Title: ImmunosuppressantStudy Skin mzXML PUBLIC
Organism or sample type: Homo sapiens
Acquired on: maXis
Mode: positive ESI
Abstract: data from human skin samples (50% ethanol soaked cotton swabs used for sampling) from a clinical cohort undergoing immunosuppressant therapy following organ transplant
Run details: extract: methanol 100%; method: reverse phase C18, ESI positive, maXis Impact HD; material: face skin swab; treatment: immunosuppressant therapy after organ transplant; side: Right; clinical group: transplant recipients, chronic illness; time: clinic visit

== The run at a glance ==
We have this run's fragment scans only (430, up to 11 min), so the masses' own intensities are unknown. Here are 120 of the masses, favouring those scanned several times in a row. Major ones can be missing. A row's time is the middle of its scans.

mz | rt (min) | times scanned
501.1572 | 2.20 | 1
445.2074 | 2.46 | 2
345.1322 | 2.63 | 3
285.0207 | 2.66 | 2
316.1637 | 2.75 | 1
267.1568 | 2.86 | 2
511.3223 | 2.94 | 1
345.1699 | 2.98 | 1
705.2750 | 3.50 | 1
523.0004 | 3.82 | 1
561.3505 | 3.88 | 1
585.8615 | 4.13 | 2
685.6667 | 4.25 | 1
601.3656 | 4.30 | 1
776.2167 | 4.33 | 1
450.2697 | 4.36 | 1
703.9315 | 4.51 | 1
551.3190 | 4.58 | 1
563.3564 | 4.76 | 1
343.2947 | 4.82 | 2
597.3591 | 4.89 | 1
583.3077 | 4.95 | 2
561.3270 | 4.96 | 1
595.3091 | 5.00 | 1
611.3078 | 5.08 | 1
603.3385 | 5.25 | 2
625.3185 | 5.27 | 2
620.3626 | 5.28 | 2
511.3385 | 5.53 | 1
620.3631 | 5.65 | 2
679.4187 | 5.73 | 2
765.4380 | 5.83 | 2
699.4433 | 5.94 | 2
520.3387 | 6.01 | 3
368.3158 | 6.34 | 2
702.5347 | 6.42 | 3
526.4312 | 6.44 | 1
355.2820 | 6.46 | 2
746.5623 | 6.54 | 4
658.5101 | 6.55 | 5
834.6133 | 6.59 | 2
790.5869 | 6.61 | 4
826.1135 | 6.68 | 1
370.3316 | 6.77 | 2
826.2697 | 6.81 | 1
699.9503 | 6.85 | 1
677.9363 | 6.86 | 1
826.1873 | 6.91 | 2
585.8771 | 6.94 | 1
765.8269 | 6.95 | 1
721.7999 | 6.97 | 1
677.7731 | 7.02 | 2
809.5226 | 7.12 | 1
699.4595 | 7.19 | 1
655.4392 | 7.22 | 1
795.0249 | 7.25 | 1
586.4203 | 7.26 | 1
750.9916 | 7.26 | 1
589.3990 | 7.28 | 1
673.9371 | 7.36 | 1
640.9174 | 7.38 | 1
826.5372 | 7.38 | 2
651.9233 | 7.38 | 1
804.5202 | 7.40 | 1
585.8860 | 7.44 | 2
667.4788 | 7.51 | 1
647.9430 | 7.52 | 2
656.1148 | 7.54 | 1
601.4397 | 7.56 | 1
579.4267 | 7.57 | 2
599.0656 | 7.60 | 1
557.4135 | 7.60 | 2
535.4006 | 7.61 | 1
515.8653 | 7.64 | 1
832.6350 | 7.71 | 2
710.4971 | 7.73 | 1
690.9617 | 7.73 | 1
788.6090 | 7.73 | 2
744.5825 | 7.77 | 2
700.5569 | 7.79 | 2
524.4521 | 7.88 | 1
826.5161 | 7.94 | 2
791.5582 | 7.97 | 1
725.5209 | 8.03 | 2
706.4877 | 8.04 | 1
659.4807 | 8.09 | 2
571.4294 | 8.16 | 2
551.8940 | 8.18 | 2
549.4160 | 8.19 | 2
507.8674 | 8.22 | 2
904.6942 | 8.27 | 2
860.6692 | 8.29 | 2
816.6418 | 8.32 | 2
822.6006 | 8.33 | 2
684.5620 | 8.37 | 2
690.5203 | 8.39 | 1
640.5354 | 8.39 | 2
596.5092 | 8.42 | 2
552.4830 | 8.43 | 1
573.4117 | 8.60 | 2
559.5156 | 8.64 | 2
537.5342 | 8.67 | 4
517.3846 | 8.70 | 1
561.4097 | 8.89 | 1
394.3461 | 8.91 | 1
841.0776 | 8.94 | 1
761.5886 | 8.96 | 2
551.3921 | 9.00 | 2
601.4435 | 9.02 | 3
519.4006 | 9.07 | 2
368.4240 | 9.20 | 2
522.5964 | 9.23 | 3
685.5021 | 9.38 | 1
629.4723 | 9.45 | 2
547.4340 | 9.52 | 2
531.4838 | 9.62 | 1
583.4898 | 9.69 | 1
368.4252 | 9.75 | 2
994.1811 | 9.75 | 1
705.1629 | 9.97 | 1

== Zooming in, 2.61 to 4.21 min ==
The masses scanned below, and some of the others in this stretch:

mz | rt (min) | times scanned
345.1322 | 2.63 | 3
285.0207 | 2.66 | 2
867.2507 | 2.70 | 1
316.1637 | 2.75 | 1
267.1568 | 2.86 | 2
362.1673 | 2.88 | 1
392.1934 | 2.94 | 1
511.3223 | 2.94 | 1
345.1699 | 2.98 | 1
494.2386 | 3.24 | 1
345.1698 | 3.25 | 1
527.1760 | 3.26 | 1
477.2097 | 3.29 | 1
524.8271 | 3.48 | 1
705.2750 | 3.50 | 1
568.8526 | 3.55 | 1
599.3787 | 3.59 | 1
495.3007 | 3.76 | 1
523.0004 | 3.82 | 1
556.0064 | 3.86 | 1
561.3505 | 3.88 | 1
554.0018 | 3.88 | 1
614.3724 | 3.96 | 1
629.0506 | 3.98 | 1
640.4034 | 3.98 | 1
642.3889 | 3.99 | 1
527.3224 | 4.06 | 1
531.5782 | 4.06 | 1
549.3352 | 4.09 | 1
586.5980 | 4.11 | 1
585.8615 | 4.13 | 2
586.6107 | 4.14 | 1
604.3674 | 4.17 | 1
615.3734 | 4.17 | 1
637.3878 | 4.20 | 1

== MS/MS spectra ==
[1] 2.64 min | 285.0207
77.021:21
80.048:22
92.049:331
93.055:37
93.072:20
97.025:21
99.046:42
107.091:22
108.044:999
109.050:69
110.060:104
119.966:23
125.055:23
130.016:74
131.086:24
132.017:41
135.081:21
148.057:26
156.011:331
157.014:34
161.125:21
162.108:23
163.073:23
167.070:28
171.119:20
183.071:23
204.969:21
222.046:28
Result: Ion formula C10H10ClN4O2S+; adduct and structure open. Confidence 1.00. Likely class: Benzene and substituted derivatives.
Annotated peaks:
92.049 C6H6N+
108.044 C6H6NO+
110.060 C6H8NO+
130.016 C4H5ClN3+
156.011 C6H6NO2S+

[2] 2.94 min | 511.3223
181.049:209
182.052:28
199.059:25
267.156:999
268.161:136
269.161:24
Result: Ion formula C26H48NaO8+; adduct and structure open. Confidence 0.98.
Annotated peaks:
181.049 C9H9O4+
267.156 C13H24NaO4+

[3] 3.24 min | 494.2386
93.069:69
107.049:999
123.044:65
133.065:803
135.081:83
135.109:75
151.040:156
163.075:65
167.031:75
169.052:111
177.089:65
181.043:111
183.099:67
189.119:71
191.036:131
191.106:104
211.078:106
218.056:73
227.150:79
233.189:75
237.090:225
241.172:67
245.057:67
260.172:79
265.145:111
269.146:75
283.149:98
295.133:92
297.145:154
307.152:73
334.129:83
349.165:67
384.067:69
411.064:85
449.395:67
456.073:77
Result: Likely formula C25H32O9 ([M+NH4]+, ion C25H36NO9+). Confidence 0.92.
Annotated peaks:
107.049 C7H7O+
123.044 C7H7O2+
133.065 C9H9O+
135.081 C9H11O+
163.075 C10H11O2+
169.052 C11H7NO+•
191.106 C12H15O2+
233.189 C16H25O+
237.090 C16H13O2+
265.145 C18H19NO+•
283.149 C22H19+
334.129 C17H20NO6+
349.165 C19H25O6+
Candidates for C25H32O9 [M+NH4]+, with the chance of each:
0.18 O=C(CCc1ccc(O)cc1)CC(CCc1ccc(O)cc1)OC1OC(CO)C(O)C(O)C1O
0.05 O=C(CCc1ccc(O)cc1)CC(CCc1ccc(O)cc1)OCC1OC(O)C(O)C(O)C1O
0.77 something else

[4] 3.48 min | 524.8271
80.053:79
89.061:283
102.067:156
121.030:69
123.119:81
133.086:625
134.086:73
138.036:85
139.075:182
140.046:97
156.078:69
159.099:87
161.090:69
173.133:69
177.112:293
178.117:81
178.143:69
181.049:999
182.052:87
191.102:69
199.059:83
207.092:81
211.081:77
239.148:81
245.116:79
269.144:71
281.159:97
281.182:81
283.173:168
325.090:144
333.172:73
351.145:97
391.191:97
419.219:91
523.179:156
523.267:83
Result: Low-mass fragments fit 173.133 C13H17+, 89.061 C4H9O2+.

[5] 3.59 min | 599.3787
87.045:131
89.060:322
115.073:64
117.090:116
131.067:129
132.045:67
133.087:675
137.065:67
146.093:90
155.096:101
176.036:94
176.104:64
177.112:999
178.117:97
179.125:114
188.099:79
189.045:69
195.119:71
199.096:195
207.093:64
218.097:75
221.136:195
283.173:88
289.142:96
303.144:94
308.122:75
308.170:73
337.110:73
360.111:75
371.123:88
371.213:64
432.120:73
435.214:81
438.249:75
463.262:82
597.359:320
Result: Ion formula C32H55O10+; adduct and structure open. Confidence 0.92.
Annotated peaks:
87.045 C4H7O2+
89.060 C4H9O2+
117.090 C6H13O2+
199.096 C10H15O4+
289.142 C17H21O4+
303.144 C14H23O7+
Candidates for C32H54O10 [M+H]+, with the chance of each:
0.14 CCCCCCCCCCc1ccc(OCC2COCCOCCOCCOCCOCCOCCO2)c(C(=O)O)c1
0.86 something else

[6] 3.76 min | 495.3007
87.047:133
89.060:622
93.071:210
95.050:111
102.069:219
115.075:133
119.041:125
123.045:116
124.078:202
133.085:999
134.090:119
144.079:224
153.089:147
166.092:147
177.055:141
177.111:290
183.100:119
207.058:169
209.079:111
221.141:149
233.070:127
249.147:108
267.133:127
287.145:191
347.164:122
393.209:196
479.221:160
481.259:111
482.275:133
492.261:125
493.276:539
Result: Low-mass fragments fit 123.045 C7H7O2+, 95.050 C6H7O+, 93.071 C7H9+, 89.060 C4H9O2+.

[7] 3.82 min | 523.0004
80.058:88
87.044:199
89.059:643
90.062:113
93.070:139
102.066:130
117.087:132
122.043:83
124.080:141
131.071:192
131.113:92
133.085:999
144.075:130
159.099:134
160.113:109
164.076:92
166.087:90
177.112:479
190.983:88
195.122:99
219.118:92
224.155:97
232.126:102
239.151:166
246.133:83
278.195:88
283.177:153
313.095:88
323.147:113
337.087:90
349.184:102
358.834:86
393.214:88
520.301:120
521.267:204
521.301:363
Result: Low-mass fragments fit 160.113 C11H14N+, 131.071 C6H11O3+, 93.070 C7H9+, 89.059 C4H9O2+, 87.044 C4H7O2+.

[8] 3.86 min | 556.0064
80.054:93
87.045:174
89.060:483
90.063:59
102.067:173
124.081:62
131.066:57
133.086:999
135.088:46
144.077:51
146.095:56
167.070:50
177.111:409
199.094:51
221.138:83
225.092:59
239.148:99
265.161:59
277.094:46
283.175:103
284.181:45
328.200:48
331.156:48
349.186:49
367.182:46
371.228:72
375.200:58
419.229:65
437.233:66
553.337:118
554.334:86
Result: Low-mass fragments fit 89.060 C4H9O2+, 87.045 C4H7O2+.

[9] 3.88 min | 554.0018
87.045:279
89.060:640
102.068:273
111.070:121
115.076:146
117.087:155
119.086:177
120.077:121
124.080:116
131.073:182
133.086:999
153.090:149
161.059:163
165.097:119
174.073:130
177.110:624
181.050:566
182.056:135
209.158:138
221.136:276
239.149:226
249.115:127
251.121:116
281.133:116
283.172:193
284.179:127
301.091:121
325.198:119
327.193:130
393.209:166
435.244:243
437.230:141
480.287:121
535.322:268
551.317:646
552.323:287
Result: Low-mass fragments fit 119.086 C9H11+, 115.076 C6H11O2+, 89.060 C4H9O2+, 87.045 C4H7O2+.

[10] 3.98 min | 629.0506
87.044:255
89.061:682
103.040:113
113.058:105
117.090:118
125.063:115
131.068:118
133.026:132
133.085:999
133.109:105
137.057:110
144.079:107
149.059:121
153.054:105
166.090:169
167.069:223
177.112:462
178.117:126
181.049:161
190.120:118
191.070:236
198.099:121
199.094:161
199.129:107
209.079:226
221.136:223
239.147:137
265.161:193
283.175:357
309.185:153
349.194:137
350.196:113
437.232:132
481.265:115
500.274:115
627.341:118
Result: Low-mass fragments fit 103.040 C4H7O3+, 87.044 C4H7O2+.

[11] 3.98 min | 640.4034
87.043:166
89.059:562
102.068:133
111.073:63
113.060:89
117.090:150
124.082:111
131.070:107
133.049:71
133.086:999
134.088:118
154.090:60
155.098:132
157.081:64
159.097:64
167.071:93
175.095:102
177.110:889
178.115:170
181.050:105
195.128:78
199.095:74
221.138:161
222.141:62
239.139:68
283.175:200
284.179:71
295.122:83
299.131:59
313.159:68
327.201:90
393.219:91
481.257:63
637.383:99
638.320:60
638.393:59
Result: Low-mass fragments fit 113.060 C6H9O2+, 89.059 C4H9O2+.

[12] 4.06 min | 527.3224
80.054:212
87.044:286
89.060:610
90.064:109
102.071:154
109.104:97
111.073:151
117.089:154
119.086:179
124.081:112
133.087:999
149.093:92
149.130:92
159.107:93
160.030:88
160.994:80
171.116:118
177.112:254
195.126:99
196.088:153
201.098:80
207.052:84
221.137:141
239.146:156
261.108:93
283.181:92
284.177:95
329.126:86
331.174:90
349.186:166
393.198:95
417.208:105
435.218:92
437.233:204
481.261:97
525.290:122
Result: Best ion formula, uncertain: C28H47O9+. Confidence 0.57.
Annotated peaks:
87.044 C4H7O2+
89.060 C4H9O2+
119.086 C9H11+
196.088 C14H12O+•
331.174 C16H27O7+
349.186 C16H29O8+

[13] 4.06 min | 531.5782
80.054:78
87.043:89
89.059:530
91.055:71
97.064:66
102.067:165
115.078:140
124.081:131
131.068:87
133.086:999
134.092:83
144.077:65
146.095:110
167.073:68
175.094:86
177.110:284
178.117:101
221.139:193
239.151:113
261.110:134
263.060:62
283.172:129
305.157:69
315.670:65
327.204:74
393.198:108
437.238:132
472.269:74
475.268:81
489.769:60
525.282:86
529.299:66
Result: Low-mass fragments fit 91.055 C7H7+, 89.059 C4H9O2+.

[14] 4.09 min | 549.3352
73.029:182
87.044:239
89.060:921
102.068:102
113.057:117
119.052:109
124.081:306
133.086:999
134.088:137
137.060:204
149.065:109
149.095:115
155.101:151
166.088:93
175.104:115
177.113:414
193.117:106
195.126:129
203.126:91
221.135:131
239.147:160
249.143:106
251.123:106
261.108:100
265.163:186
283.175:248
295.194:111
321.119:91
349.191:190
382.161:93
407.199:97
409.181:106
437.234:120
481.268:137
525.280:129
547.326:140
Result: Low-mass fragments fit 89.060 C4H9O2+, 87.044 C4H7O2+, 73.029 C3H5O2+.

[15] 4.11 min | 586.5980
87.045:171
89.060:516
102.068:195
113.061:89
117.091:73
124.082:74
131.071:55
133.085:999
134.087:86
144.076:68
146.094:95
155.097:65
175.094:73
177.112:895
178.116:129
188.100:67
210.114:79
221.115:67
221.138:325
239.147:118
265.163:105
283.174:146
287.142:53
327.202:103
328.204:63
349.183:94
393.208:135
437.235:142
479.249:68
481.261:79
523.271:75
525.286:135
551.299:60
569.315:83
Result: Low-mass fragments fit 144.076 C5H10N3O2+, 131.071 C6H11O3+, 113.061 C6H9O2+, 89.060 C4H9O2+, 87.045 C4H7O2+.

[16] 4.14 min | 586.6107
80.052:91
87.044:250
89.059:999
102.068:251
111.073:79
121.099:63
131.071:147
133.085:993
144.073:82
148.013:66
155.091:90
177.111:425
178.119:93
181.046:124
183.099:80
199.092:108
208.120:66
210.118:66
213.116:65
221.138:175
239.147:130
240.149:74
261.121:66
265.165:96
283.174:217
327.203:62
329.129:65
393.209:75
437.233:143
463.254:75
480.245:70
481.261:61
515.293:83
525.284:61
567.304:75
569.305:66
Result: Low-mass fragments fit 131.071 C6H11O3+, 89.059 C4H9O2+, 87.044 C4H7O2+.

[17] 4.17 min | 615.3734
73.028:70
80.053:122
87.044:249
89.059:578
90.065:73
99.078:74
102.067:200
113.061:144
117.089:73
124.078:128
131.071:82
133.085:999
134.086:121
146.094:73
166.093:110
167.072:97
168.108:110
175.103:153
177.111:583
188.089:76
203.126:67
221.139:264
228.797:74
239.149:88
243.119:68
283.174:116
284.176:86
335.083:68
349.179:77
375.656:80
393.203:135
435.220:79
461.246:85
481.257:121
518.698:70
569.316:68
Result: Ion formula C32H55O11+; adduct and structure open. A better scan would help confirm this. Confidence 0.92.
Annotated peaks:
73.028 C3H5O2+
87.044 C4H7O2+
89.059 C4H9O2+
113.061 C6H9O2+
131.071 C6H11O3+
239.149 C10H23O6+
283.174 C12H27O7+
435.220 C20H35O10+

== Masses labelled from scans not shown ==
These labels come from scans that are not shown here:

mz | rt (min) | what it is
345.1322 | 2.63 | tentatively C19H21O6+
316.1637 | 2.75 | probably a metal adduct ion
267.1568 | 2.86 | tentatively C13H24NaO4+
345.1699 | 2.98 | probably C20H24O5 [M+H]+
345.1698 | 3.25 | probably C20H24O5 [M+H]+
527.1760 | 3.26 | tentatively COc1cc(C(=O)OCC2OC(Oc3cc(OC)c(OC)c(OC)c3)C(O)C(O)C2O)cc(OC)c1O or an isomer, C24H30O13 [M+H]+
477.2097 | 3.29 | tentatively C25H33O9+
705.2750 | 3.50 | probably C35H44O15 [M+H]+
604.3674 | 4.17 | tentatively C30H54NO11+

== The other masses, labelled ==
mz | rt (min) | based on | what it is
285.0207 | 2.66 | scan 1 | C10H10ClN4O2S+
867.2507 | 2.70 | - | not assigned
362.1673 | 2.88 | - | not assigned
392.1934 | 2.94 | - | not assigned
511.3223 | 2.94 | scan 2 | C26H48NaO8+
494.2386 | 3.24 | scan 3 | probably C25H32O9 [M+NH4]+
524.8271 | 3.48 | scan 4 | not assigned
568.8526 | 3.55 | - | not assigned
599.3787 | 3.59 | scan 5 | C32H55O10+
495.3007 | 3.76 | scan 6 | not assigned
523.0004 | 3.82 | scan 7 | not assigned
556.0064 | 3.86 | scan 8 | not assigned
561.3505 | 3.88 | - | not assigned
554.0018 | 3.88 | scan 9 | not assigned
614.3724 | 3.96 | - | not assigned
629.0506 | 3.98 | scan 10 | not assigned
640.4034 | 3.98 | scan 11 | not assigned
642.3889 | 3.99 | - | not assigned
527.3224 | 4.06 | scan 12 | tentatively C28H47O9+
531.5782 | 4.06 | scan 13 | not assigned
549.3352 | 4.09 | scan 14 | not assigned
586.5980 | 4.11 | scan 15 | not assigned
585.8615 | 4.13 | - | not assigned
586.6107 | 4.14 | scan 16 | not assigned
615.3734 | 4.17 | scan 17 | probably C32H55O11+
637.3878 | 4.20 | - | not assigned